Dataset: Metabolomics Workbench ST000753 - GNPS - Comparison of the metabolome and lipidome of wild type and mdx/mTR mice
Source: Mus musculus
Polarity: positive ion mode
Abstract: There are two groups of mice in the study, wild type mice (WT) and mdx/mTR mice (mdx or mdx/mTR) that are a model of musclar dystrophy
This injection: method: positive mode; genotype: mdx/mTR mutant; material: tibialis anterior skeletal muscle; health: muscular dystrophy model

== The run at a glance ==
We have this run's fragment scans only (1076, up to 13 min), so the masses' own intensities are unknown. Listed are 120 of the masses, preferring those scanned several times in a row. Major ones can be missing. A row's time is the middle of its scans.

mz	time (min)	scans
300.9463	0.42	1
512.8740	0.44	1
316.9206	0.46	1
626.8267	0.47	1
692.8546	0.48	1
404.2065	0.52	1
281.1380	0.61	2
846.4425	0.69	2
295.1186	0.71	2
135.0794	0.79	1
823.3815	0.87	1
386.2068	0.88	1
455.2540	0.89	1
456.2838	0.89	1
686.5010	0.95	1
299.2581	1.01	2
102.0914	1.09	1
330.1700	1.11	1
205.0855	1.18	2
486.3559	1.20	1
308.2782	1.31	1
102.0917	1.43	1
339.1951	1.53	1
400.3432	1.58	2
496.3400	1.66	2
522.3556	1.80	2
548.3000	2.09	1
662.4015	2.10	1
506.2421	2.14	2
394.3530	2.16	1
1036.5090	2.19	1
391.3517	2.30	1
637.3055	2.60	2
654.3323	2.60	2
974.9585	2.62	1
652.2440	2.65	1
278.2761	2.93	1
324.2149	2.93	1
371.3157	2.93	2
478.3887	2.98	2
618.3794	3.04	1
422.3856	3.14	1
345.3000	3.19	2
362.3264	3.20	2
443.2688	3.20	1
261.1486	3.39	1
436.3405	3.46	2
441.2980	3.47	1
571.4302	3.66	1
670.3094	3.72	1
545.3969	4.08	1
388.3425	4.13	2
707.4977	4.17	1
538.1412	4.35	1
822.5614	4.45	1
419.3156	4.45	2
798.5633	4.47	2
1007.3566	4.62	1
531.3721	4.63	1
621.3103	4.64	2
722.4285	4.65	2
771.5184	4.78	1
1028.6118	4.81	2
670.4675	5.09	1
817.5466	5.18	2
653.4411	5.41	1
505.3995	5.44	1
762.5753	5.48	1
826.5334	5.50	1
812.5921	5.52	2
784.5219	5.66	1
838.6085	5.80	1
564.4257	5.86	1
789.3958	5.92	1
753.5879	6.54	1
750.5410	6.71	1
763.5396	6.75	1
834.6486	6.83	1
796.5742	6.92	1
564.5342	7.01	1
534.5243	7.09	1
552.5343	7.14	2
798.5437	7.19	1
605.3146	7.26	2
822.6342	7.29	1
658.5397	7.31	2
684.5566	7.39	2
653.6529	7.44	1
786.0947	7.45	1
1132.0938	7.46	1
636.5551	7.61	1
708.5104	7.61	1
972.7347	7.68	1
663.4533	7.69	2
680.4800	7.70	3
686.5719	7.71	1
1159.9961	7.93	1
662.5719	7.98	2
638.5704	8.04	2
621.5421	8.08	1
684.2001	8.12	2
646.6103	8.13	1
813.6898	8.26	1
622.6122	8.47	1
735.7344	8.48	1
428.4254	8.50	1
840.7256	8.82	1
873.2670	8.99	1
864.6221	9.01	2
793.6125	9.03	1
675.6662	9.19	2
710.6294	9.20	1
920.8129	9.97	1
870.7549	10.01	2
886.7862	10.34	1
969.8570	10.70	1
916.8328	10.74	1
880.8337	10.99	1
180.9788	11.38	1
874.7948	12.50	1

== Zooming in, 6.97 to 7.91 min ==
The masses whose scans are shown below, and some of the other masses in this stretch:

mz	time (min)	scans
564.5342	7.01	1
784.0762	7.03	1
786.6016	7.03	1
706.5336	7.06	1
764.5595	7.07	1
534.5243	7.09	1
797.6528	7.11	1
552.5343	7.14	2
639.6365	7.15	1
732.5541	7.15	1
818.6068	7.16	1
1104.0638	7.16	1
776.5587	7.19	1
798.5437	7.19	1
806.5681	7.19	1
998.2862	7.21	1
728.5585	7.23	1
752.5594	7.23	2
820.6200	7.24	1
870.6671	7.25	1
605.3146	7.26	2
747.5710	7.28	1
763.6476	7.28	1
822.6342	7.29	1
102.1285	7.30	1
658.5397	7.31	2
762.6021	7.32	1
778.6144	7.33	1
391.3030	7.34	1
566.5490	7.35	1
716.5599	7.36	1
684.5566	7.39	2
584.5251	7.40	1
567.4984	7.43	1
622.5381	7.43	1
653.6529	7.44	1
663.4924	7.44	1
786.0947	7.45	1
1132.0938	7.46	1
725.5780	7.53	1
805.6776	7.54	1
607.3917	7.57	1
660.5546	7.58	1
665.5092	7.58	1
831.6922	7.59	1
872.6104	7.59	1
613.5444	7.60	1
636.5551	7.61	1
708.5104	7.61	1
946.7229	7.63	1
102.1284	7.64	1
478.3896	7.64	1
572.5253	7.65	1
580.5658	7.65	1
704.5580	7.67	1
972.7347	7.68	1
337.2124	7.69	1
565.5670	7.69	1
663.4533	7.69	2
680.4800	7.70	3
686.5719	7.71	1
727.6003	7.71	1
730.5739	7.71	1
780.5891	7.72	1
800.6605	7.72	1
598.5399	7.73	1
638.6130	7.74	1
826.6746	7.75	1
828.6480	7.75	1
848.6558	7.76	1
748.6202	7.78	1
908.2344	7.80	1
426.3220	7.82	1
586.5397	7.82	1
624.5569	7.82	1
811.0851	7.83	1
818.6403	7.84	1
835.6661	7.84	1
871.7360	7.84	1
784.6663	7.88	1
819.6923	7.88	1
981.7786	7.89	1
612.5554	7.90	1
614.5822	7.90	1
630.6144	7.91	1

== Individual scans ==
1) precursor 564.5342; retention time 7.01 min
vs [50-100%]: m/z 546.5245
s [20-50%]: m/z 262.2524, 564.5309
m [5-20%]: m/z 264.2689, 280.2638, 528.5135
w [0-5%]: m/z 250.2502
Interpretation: A weak lead: Cer 36:2;O2, C36H69NO3, [M+H]+. Confidence 0.58.
Peak formulas, by exact mass: 564.5309: C36H70NO3+ (precursor) | 546.5245: C36H68NO2+ (loss of H2O) | 528.5135: C36H66NO+ (loss of 2 H2O) | 280.2638: C18H34NO+ | 264.2689: C18H34N+ | 262.2524: C18H32N+

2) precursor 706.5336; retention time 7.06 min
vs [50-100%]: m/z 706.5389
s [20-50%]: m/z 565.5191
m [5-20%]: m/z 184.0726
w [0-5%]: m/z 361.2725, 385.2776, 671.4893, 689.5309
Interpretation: Tentative composition C38H77NO8P+. A better scan would help confirm this. Confidence 0.59.
Peak formulas, by exact mass: 706.5389: C38H77NO8P+ (precursor) | 565.5191: C36H69O4+ (loss of C2H8NO4P) | 361.2725: C23H37O3+ | 184.0726: C5H15NO4P+

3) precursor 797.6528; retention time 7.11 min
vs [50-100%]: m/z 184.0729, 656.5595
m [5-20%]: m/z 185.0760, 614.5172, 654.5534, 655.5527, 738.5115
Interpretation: Tentative composition C46H90N2O6P+. Confidence 0.90.
Peak formulas, by exact mass: 655.5527: C38H76N2O4P+ (loss of C8H14O2) | 184.0729: C5H15NO4P+

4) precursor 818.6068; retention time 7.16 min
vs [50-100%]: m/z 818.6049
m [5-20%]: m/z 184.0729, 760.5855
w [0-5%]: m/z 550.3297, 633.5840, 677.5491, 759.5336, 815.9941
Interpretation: Likely the lipid PC O-40:7 (C48H84NO7P, [M+H]+). Confidence 0.82.
Peak formulas, by exact mass: 818.6049: C48H85NO7P+ (precursor) | 550.3297: C30H49NO6P+ | 184.0729: C5H15NO4P+

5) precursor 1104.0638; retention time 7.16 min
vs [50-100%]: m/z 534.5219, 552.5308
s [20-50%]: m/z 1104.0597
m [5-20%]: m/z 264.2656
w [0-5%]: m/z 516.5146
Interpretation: Tentative composition C70H139N2O6+. Much of the strong signal is not assigned to this ion.

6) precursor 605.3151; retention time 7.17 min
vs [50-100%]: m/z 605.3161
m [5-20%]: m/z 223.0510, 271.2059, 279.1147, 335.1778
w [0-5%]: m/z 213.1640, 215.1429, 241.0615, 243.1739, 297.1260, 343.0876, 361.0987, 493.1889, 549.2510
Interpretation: Putatively Bis (2,4-di-tert-butylphenyl) pentaerythritol diphosphite (C33H50O6P2, [M+H]+): CC(C)(C)c1ccc(OP2OCC3(CO2)COP(Oc2ccc(C(C)(C)C)cc2C(C)(C)C)OC3)c(C(C)(C)C)c1.
Peak formulas, by exact mass: 605.3161: C33H51O6P2+ (precursor) | 335.1778: C19H28O3P+ | 279.1147: C15H20O3P+ | 271.2059: C19H27O+ | 243.1739: C17H23O+ | 223.0510: C11H12O3P+ | 215.1429: C15H19O+ | 213.1640: C16H21+

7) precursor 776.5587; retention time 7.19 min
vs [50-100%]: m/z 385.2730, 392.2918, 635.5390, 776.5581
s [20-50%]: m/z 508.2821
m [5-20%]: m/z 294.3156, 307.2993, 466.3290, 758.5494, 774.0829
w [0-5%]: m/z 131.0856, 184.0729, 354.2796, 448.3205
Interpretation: A weak lead: PE O-40:7, C45H78NO7P, [M+H]+. Confidence 0.51.
Peak formulas, by exact mass: 776.5581: C45H79NO7P+ (precursor) | 758.5494: C45H77NO6P+ (loss of H2O) | 635.5390: C43H71O3+ (loss of C2H8NO4P) | 508.2821: C27H43NO6P+ | 392.2918: C20H43NO4P+ | 307.2993: C21H39O+ | 294.3156: C20H40N+

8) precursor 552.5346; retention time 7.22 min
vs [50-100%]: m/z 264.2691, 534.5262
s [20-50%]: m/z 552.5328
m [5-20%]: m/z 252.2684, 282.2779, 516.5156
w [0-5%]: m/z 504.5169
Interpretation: The fragments point to ceramide: Cer 18:1;O2/17:0, C35H69NO3, [M+H]+. Double-bond positions are not determined.
Peak formulas, by exact mass: 552.5328: C35H70NO3+ (precursor) | 534.5262: C35H68NO2+ (loss of H2O) | 516.5156: C35H66NO+ (loss of 2 H2O) | 282.2779: C18H36NO+ | 264.2691: C18H34N+ | 252.2684: C17H34N+

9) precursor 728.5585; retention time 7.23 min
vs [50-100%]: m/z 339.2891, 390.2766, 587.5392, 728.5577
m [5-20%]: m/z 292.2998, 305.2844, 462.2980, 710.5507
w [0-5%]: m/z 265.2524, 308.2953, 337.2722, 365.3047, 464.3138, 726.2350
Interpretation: A weak lead: PE O-36:3, C41H78NO7P, [M+H]+. Confidence 0.55.
Peak formulas, by exact mass: 728.5577: C41H79NO7P+ (precursor) | 710.5507: C41H77NO6P+ (loss of H2O) | 587.5392: C39H71O3+ (loss of C2H8NO4P) | 462.2980: C23H45NO6P+ | 339.2891: C21H39O3+ | 305.2844: C21H37O+ | 292.2998: C20H38N+

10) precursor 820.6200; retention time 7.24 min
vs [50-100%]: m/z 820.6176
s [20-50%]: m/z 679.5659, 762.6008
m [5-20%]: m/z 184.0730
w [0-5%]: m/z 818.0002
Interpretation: Tentative composition C48H87NO7P+. Confidence 0.80.
Peak formulas, by exact mass: 820.6176: C48H87NO7P+ (precursor) | 184.0730: C5H15NO4P+

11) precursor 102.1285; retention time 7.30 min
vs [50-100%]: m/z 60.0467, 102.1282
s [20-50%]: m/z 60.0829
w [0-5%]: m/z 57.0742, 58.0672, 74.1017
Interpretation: Tentative composition C6H16N+.

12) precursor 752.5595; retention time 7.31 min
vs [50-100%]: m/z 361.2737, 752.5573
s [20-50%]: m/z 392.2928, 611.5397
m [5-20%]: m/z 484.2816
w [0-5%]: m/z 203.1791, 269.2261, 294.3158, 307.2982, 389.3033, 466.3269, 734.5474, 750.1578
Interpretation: Lipid PE O-38:5 (C43H78NO7P, [M+H]+); chains and positions are not fixed. Confidence 0.99.
Peak formulas, by exact mass: 752.5573: C43H79NO7P+ (precursor) | 734.5474: C43H77NO6P+ (loss of H2O) | 611.5397: C41H71O3+ (loss of C2H8NO4P) | 484.2816: C25H43NO6P+ | 361.2737: C23H37O3+ | 307.2982: C21H39O+ | 294.3158: C20H40N+ | 203.1791: C15H23+

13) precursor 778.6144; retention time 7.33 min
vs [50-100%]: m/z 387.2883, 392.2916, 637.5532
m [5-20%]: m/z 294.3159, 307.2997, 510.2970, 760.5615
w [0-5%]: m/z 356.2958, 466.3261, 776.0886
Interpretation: Likely the lipid HexCer 38:1;O2 (C44H85NO8, [M+Na]+). This ion alone may not settle the call. Confidence 0.86.
Peak formulas, by exact mass: 307.2997: C21H39O+ | 294.3159: C20H40N+

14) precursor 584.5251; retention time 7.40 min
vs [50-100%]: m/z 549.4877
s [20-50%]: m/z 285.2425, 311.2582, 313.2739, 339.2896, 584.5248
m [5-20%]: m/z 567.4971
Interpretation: DG 32:1, C35H66O5, [M+NH4]+; diacylglycerol by its class-specific fragments. Sum composition; the individual chains are not resolved.
Peak formulas, by exact mass: 584.5248: C35H70NO5+ (precursor) | 567.4971: C35H67O5+ (loss of NH3) | 549.4877: C35H65O4+ (loss of H2O + NH3) | 339.2896: C21H39O3+ | 313.2739: C19H37O3+ | 311.2582: C19H35O3+ | 285.2425: C17H33O3+

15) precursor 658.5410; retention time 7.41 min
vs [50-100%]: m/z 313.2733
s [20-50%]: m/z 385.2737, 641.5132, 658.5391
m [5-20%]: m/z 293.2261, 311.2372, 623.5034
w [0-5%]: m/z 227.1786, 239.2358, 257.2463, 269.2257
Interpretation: diacylglycerol; DG 16:0_22:6; C41H68O5; [M+NH4]+.
Peak formulas, by exact mass: 658.5391: C41H72NO5+ (precursor) | 641.5132: C41H69O5+ (loss of NH3) | 623.5034: C41H67O4+ (loss of H2O + NH3) | 385.2737: C25H37O3+ | 313.2733: C19H37O3+ | 311.2372: C22H31O+ | 293.2261: C22H29+

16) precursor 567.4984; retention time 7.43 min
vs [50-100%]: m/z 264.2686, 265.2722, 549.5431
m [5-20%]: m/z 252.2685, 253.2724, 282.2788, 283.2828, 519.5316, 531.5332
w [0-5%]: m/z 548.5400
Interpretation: Appears at about the same time as scan 14, and the two masses fit one molecule, C35H66O5, as [M+NH4]+ there and [M+H]+ here. The ion is then C35H67O5+.

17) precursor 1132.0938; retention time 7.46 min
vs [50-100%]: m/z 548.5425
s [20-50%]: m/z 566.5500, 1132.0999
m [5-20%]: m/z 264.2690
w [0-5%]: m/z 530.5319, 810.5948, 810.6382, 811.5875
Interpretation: Tentative composition C72H143N2O6+. Much of the strong signal is not assigned to this ion.

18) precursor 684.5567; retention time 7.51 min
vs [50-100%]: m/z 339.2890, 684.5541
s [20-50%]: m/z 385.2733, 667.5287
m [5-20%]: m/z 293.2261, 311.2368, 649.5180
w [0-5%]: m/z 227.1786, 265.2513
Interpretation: Fragments are those of a diacylglycerol. Mass fits DG 18:1_22:6, C43H70O5, as [M+NH4]+. Double-bond positions are not determined.
Peak formulas, by exact mass: 684.5541: C43H74NO5+ (precursor) | 667.5287: C43H71O5+ (loss of NH3) | 649.5180: C43H69O4+ (loss of H2O + NH3) | 385.2733: C25H37O3+ | 339.2890: C21H39O3+ | 311.2368: C22H31O+ | 293.2261: C22H29+

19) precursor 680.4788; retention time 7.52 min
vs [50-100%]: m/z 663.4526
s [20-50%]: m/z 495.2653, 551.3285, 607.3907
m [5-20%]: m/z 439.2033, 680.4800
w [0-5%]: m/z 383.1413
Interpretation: Likely Tris(2,4-di-tert-butylphenyl)phosphate, CC(C)(C)c1ccc(OP(=O)(Oc2ccc(C(C)(C)C)cc2C(C)(C)C)Oc2ccc(C(C)(C)C)cc2C(C)(C)C)c(C(C)(C)C)c1 (C42H63O4P, [M+NH4]+). Confidence 0.73. Likely class: Organic phosphoric acids and derivatives.
Candidates for C42H63O4P [M+NH4]+, with the chance of each: 0.73 Tris(2,4-di-tert-butylphenyl)phosphate, CC(C)(C)c1ccc(OP(=O)(Oc2ccc(C(C)(C)C)cc2C(C)(C)C)Oc2ccc(C(C)(C)C)cc2C(C)(C)C)c(C(C)(C)C)c1 | 0.04 tris(3,5-ditert-butylphenyl) phosphate, CC(C)(C)c1cc(OP(=O)(Oc2cc(C(C)(C)C)cc(C(C)(C)C)c2)Oc2cc(C(C)(C)C)cc(C(C)(C)C)c2)cc(C(C)(C)C)c1 | 0.23 none of these
Peak formulas, by exact mass: 680.4800: C42H67NO4P+ (precursor) | 663.4526: C42H64O4P+ (loss of NH3) | 607.3907: C38H56O4P+ (loss of C4H11N) | 551.3285: C34H48O4P+ (loss of C8H19N) | 495.2653: C30H40O4P+ (loss of C12H27N) | 439.2033: C26H32O4P+

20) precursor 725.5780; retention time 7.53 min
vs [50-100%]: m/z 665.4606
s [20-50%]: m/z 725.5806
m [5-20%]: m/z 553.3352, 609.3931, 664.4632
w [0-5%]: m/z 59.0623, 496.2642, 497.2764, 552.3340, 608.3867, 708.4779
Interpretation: Tentative composition C45H77N2O5+. This ion alone may not settle the call. Much of the strong signal is not assigned to this ion.

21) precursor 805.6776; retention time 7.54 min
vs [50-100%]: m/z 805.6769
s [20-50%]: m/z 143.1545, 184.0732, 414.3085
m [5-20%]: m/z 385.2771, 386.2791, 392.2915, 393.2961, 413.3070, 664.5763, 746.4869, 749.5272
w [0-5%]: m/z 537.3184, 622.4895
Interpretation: Likely the lipid SM 40:0;O3 (C45H93N2O7P, [M+H]+). A better scan would help confirm this. Confidence 0.73.
Peak formulas, by exact mass: 805.6769: C45H94N2O7P+ (precursor) | 392.2915: C20H43NO4P+ | 386.2791: C21H41NO3P+ | 184.0732: C5H15NO4P+ | 143.1545: C8H19N2+

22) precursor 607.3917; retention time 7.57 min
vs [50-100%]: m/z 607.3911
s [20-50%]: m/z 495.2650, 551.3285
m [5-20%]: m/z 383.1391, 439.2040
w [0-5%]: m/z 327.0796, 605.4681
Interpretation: C38H56O4P+; most likely C38H55O4P as [M+H]+. No structure assigned. Confidence 0.87. Likely class: Organic phosphoric acids and derivatives.
Candidates for C38H55O4P [M+H]+, with the chance of each: 0.16 CC(C)(C)c1ccc(OP(=O)(Oc2ccc(C(C)(C)C)cc2C(C)(C)C)Oc2ccc(C(C)(C)C)cc2C(C)(C)C)cc1 (in silico) | 0.04 (2-tert-butylphenyl) bis(2,4-ditert-butylphenyl) phosphate, CC(C)(C)c1ccc(OP(=O)(Oc2ccccc2C(C)(C)C)Oc2ccc(C(C)(C)C)cc2C(C)(C)C)c(C(C)(C)C)c1 | 0.80 none of these
Peak formulas, by exact mass: 607.3911: C38H56O4P+ (precursor) | 551.3285: C34H48O4P+ (loss of C4H8) | 495.2650: C30H40O4P+ (loss of C8H16) | 439.2040: C26H32O4P+ (loss of C12H24) | 383.1391: C22H24O4P+

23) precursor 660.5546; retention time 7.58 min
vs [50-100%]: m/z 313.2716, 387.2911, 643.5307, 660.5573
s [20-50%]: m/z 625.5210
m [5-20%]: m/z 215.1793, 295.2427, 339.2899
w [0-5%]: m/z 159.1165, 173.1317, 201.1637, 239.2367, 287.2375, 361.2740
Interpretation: The fragments point to diacylglycerol: DG 16:0_22:5, C41H70O5, [M+NH4]+.
Peak formulas, by exact mass: 660.5573: C41H74NO5+ (precursor) | 643.5307: C41H71O5+ (loss of NH3) | 625.5210: C41H69O4+ (loss of H2O + NH3) | 387.2911: C25H39O3+ | 339.2899: C21H39O3+ | 313.2716: C19H37O3+ | 295.2427: C22H31+ | 215.1793: C16H23+ | 201.1637: C15H21+

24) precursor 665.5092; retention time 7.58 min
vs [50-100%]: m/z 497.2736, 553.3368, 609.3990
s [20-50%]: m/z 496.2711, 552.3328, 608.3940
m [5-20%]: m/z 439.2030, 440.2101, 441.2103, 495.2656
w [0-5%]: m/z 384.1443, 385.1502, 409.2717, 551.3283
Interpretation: Comes out with scan 23, and together they fit one molecule, C41H70O5, as [M+NH4]+ there and [M+Na]+ here. The ion is then C41H70NaO5+.

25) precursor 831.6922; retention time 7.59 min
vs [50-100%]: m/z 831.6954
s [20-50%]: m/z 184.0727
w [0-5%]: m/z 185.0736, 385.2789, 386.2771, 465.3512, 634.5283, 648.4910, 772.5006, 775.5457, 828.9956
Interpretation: A weak lead: SM 42:1;O3, C47H95N2O7P, [M+H]+. Confidence 0.54.
Peak formulas, by exact mass: 831.6954: C47H96N2O7P+ (precursor) | 184.0727: C5H15NO4P+

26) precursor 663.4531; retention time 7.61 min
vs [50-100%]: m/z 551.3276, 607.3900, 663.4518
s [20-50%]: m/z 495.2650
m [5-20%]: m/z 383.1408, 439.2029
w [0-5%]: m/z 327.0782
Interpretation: Appears at about the same time as scan 19, and the two masses fit one molecule, C42H63O4P, as [M+NH4]+ there and [M+H]+ here. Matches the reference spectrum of Tris(2,4-di-tert-butylphenyl)phosphate. Formula C42H63O4P, ion [M+H]+, structure CC(C)(C)c1ccc(OP(=O)(Oc2ccc(C(C)(C)C)cc2C(C)(C)C)Oc2ccc(C(C)(C)C)cc2C(C)(C)C)c(C(C)(C)C)c1.
Peak formulas, by exact mass: 663.4518: C42H64O4P+ (precursor) | 607.3900: C38H56O4P+ (loss of C4H8) | 551.3276: C34H48O4P+ (loss of C8H16) | 495.2650: C30H40O4P+ (loss of C12H24) | 439.2029: C26H32O4P+ | 383.1408: C22H24O4P+

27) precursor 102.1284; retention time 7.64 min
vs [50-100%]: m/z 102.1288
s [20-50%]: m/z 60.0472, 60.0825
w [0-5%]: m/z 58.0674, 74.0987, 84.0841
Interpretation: Tentative composition C6H16N+.

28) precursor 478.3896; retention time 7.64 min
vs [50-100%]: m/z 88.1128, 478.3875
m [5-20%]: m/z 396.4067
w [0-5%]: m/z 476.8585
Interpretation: Tentative composition C29H52NO4+. Confidence 0.72. Likely class: Steroids and steroid derivatives.
Peak formulas, by exact mass: 478.3875: C29H52NO4+ (precursor) | 88.1128: C5H14N+

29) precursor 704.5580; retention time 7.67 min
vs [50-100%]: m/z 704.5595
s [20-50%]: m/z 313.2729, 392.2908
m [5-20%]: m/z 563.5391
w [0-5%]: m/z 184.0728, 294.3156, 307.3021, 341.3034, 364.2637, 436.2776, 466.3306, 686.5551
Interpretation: C39H79NO7P+; most likely C39H78NO7P as [M+H]+. No structure assigned. Confidence 1.00.
Peak formulas, by exact mass: 704.5595: C39H79NO7P+ (precursor) | 563.5391: C37H71O3+ (loss of C2H8NO4P) | 392.2908: C20H43NO4P+ | 341.3034: C21H41O3+ | 313.2729: C19H37O3+ | 184.0728: C5H15NO4P+

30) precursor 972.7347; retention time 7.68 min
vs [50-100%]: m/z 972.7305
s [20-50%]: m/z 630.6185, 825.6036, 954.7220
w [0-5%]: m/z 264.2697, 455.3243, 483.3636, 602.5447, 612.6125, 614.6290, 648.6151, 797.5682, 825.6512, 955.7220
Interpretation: Likely the lipid Hex2Cer 42:2;O2 (C54H101NO13, [M+H]+). Confidence 0.85.
Peak formulas, by exact mass: 972.7305: C54H102NO13+ (precursor) | 954.7220: C54H100NO12+ (loss of H2O) | 825.6036: C47H85O11+ (loss of C7H17NO2) | 797.5682: C44H79NO11+• | 630.6185: C42H80NO2+ | 483.3636: C35H47O+ | 264.2697: C18H34N+

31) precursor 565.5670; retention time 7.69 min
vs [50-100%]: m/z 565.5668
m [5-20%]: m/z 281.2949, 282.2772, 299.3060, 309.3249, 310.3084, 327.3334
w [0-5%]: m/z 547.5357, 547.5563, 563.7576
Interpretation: [M+H]+ of C36H72N2O2; probably N-[2-(hexadecanoylamino)ethyl]octadecanamide, CCCCCCCCCCCCCCCCCC(=O)NCCNC(=O)CCCCCCCCCCCCCCC or a near isomer. Confidence 0.73. Likely class: Fatty Acyls.
Peak formulas, by exact mass: 565.5668: C36H73N2O2+ (precursor) | 547.5563: C36H71N2O+ (loss of H2O) | 310.3084: C20H40NO+ | 309.3249: C20H41N2+ | 299.3060: C18H39N2O+ | 282.2772: C18H36NO+ | 281.2949: C18H37N2+

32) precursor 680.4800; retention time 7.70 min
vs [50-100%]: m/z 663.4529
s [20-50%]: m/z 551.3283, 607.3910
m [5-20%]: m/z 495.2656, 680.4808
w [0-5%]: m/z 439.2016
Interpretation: Likely Tris(2,4-di-tert-butylphenyl)phosphate, CC(C)(C)c1ccc(OP(=O)(Oc2ccc(C(C)(C)C)cc2C(C)(C)C)Oc2ccc(C(C)(C)C)cc2C(C)(C)C)c(C(C)(C)C)c1 (C42H63O4P, [M+NH4]+). Confidence 0.73.
Candidates for C42H63O4P [M+NH4]+, with the chance of each: 0.73 Tris(2,4-di-tert-butylphenyl)phosphate, CC(C)(C)c1ccc(OP(=O)(Oc2ccc(C(C)(C)C)cc2C(C)(C)C)Oc2ccc(C(C)(C)C)cc2C(C)(C)C)c(C(C)(C)C)c1 | 0.04 tris(3,5-ditert-butylphenyl) phosphate, CC(C)(C)c1cc(OP(=O)(Oc2cc(C(C)(C)C)cc(C(C)(C)C)c2)Oc2cc(C(C)(C)C)cc(C(C)(C)C)c2)cc(C(C)(C)C)c1 | 0.23 none of these
Peak formulas, by exact mass: 680.4808: C42H67NO4P+ (precursor) | 663.4529: C42H64O4P+ (loss of NH3) | 607.3910: C38H56O4P+ (loss of C4H11N) | 551.3283: C34H48O4P+ (loss of C8H19N) | 495.2656: C30H40O4P+ (loss of C12H27N) | 439.2016: C26H32O4P+

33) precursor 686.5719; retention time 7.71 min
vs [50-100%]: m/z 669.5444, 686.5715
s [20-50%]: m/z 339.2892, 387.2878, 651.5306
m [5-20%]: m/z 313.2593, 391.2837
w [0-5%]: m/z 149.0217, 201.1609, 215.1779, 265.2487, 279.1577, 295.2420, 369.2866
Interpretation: Composition C43H76NO5+; not identified further. Confidence 1.00.
Peak formulas, by exact mass: 686.5715: C43H76NO5+ (precursor) | 669.5444: C43H73O5+ (loss of NH3) | 651.5306: C43H71O4+ (loss of H2O + NH3) | 391.2837: C24H39O4+ | 387.2878: C25H39O3+ | 339.2892: C21H39O3+ | 295.2420: C22H31+ | 215.1779: C16H23+

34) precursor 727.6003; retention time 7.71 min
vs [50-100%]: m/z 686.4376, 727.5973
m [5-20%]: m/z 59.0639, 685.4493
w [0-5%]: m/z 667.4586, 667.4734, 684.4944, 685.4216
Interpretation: Tentative composition C45H79N2O5+. This ion alone may not settle the call.

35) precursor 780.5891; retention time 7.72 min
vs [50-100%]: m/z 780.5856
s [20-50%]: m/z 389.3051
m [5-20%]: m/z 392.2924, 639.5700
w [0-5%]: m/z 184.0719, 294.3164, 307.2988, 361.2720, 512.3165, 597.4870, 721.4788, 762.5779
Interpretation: A weak lead: PE O-40:5, C45H82NO7P, [M+H]+. Confidence 0.52.
Peak formulas, by exact mass: 780.5856: C45H83NO7P+ (precursor) | 639.5700: C43H75O3+ (loss of C2H8NO4P) | 389.3051: C25H41O3+

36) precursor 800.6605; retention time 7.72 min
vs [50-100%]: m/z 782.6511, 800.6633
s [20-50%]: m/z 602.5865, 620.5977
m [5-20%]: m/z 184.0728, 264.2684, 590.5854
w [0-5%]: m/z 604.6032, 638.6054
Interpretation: C46H90NO9+; most likely C46H89NO9 as [M+H]+. No structure assigned. Confidence 1.00.
Peak formulas, by exact mass: 800.6633: C46H90NO9+ (precursor) | 782.6511: C46H88NO8+ (loss of H2O) | 638.6054: C40H80NO4+ (loss of C6H10O5) | 620.5977: C40H78NO3+ (loss of C6H12O6) | 602.5865: C40H76NO2+ (loss of C6H14O7) | 590.5854: C39H76NO2+ | 264.2684: C18H34N+

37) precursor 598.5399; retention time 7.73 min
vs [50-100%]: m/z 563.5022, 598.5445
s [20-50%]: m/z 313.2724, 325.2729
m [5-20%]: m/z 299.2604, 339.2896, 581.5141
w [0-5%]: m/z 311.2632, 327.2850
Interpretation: The fragments point to diacylglycerol: DG 16:0_17:1, C36H68O5, [M+NH4]+. Double-bond positions are not determined.
Peak formulas, by exact mass: 598.5445: C36H72NO5+ (precursor) | 581.5141: C36H69O5+ (loss of NH3) | 563.5022: C36H67O4+ (loss of H2O + NH3) | 339.2896: C21H39O3+ | 325.2729: C20H37O3+ | 313.2724: C19H37O3+

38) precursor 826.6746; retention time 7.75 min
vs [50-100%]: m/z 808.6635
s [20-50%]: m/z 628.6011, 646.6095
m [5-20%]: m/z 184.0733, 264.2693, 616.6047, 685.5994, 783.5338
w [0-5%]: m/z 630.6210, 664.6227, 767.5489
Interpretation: C48H92NO9+; most likely C48H91NO9 as [M+H]+. No structure assigned. Confidence 0.98.
Peak formulas, by exact mass: 808.6635: C48H90NO8+ (loss of H2O) | 685.5994: C41H81O7+ (loss of C7H11NO2) | 646.6095: C42H80NO3+ (loss of C6H12O6) | 628.6011: C42H78NO2+ (loss of C6H14O7) | 616.6047: C41H78NO2+ | 264.2693: C18H34N+

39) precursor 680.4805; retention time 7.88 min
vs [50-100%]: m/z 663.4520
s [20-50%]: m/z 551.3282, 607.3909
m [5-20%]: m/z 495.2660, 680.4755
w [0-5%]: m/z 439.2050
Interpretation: Likely Tris(2,4-di-tert-butylphenyl)phosphate, CC(C)(C)c1ccc(OP(=O)(Oc2ccc(C(C)(C)C)cc2C(C)(C)C)Oc2ccc(C(C)(C)C)cc2C(C)(C)C)c(C(C)(C)C)c1 (C42H63O4P, [M+NH4]+). Confidence 0.73.
Candidates for C42H63O4P [M+NH4]+, with the chance of each: 0.73 Tris(2,4-di-tert-butylphenyl)phosphate, CC(C)(C)c1ccc(OP(=O)(Oc2ccc(C(C)(C)C)cc2C(C)(C)C)Oc2ccc(C(C)(C)C)cc2C(C)(C)C)c(C(C)(C)C)c1 | 0.04 tris(3,5-ditert-butylphenyl) phosphate, CC(C)(C)c1cc(OP(=O)(Oc2cc(C(C)(C)C)cc(C(C)(C)C)c2)Oc2cc(C(C)(C)C)cc(C(C)(C)C)c2)cc(C(C)(C)C)c1 | 0.23 none of these
Peak formulas, by exact mass: 680.4755: C42H67NO4P+ (precursor) | 663.4520: C42H64O4P+ (loss of NH3) | 607.3909: C38H56O4P+ (loss of C4H11N) | 551.3282: C34H48O4P+ (loss of C8H19N) | 495.2660: C30H40O4P+ (loss of C12H27N)

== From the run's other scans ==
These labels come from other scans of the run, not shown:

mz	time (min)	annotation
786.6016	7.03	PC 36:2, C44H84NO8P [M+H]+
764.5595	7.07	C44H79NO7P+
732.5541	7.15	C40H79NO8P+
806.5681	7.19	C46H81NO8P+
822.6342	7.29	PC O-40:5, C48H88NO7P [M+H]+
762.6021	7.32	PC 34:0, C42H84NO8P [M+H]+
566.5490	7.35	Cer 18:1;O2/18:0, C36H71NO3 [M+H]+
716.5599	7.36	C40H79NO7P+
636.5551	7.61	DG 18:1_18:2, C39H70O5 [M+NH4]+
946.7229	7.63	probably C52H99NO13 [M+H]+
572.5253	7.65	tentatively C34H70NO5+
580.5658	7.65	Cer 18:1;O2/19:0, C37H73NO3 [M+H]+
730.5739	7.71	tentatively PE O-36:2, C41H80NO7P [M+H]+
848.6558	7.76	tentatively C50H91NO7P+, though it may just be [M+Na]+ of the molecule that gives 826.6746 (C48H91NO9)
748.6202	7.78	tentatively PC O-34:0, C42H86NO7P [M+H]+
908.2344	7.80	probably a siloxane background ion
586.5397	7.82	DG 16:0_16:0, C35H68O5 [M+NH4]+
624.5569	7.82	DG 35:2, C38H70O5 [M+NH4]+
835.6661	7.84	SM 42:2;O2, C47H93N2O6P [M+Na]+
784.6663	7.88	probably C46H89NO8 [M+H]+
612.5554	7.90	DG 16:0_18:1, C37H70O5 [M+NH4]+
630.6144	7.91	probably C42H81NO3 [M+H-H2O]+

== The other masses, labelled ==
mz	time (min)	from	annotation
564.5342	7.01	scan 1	tentatively Cer 36:2;O2, C36H69NO3 [M+H]+
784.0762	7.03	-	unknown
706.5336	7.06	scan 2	tentatively C38H77NO8P+
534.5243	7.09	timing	probably [M+H-H2O]+ of the molecule that gives 552.5343 (Cer 18:1;O2/17:0)
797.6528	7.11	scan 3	tentatively C46H90N2O6P+
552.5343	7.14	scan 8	Cer 18:1;O2/17:0, C35H69NO3 [M+H]+
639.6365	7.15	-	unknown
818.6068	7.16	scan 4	likely PC O-40:7, C48H84NO7P [M+H]+
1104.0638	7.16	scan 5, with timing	probably [2M+H]+ of the molecule that gives 552.5343 (Cer 18:1;O2/17:0)
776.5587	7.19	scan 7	tentatively PE O-40:7, C45H78NO7P [M+H]+
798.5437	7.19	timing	probably [M+Na]+ of the molecule that gives 776.5587 (tentatively PE O-40:7)
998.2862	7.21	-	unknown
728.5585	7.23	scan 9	tentatively PE O-36:3, C41H78NO7P [M+H]+
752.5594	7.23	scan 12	PE O-38:5, C43H78NO7P [M+H]+
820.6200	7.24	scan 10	tentatively C48H87NO7P+
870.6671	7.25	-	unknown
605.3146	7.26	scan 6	putatively Bis (2,4-di-tert-butylphenyl) pentaerythritol diphosphite, C33H50O6P2 [M+H]+, usually a lab contaminant
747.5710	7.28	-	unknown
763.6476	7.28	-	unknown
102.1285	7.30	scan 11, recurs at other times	tentatively C6H16N+ (perhaps background, or a peak's tail)
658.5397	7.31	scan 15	DG 16:0_22:6, C41H68O5 [M+NH4]+
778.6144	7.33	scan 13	likely HexCer 38:1;O2, C44H85NO8 [M+Na]+
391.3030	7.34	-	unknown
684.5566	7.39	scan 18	DG 18:1_22:6, C43H70O5 [M+NH4]+
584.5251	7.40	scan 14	DG 32:1, C35H66O5 [M+NH4]+
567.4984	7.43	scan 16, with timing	probably [M+H]+ of the molecule that gives 584.5251 (DG 32:1)
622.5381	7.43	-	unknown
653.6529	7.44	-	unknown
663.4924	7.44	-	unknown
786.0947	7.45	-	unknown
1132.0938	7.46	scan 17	tentatively C72H143N2O6+ (the spectrum may be mixed)
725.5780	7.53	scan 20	tentatively C45H77N2O5+ (the spectrum may be mixed)
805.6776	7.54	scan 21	likely SM 40:0;O3, C45H93N2O7P [M+H]+
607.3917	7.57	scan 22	probably C38H55O4P [M+H]+
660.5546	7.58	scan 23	DG 16:0_22:5, C41H70O5 [M+NH4]+
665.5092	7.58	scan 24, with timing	probably [M+Na]+ of the molecule that gives 660.5546 (DG 16:0_22:5)
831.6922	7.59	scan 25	tentatively SM 42:1;O3, C47H95N2O7P [M+H]+
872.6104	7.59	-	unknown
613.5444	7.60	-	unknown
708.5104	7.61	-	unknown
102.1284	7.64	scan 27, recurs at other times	tentatively C6H16N+ (perhaps background, or a peak's tail)
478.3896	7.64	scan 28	tentatively C29H52NO4+
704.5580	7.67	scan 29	probably C39H78NO7P [M+H]+
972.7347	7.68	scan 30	likely Hex2Cer 42:2;O2, C54H101NO13 [M+H]+
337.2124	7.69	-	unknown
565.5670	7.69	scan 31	likely N-[2-(hexadecanoylamino)ethyl]octadecanamide or an isomer, C36H72N2O2 [M+H]+, usually a lab contaminant
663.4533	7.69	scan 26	putatively Tris(2,4-di-tert-butylphenyl)phosphate, C42H63O4P [M+H]+, usually a lab contaminant
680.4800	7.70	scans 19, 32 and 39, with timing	probably [M+NH4]+ of the molecule that gives 663.4533 (putatively Tris(2,4-di-tert-butylphenyl)phosphate), usually a lab contaminant
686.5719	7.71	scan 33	C43H76NO5+
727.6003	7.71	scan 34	tentatively C45H79N2O5+
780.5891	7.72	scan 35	tentatively PE O-40:5, C45H82NO7P [M+H]+
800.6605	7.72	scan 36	probably C46H89NO9 [M+H]+
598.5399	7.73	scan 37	DG 16:0_17:1, C36H68O5 [M+NH4]+
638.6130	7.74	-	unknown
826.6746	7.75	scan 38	probably C48H91NO9 [M+H]+
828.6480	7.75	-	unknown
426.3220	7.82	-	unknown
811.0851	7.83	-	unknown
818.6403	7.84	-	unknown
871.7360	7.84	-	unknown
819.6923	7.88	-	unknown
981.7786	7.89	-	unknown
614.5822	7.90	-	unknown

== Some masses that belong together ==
- At 7.14 min, 3 masses probably come from one molecule, Cer 18:1;O2/17:0 (C35H69NO3): 552.5343 [M+H]+, 534.5243 [M+H-H2O]+ and 1104.0638 [2M+H]+.
- At 7.19 min, 2 masses probably come from one molecule, tentatively PE O-40:7 (C45H78NO7P): 776.5587 [M+H]+ and 798.5437 [M+Na]+.
- At 7.40 min, 2 masses probably come from one molecule, DG 32:1 (C35H66O5): 584.5251 [M+NH4]+ and 567.4984 [M+H]+.
- At 7.58 min, 2 masses probably come from one molecule, DG 16:0_22:5 (C41H70O5): 660.5546 [M+NH4]+ and 665.5092 [M+Na]+.
- At 7.69 min, 2 masses probably come from one molecule, putatively Tris(2,4-di-tert-butylphenyl)phosphate (C42H63O4P), usually a lab contaminant: 663.4533 [M+H]+ and 680.4800 [M+NH4]+.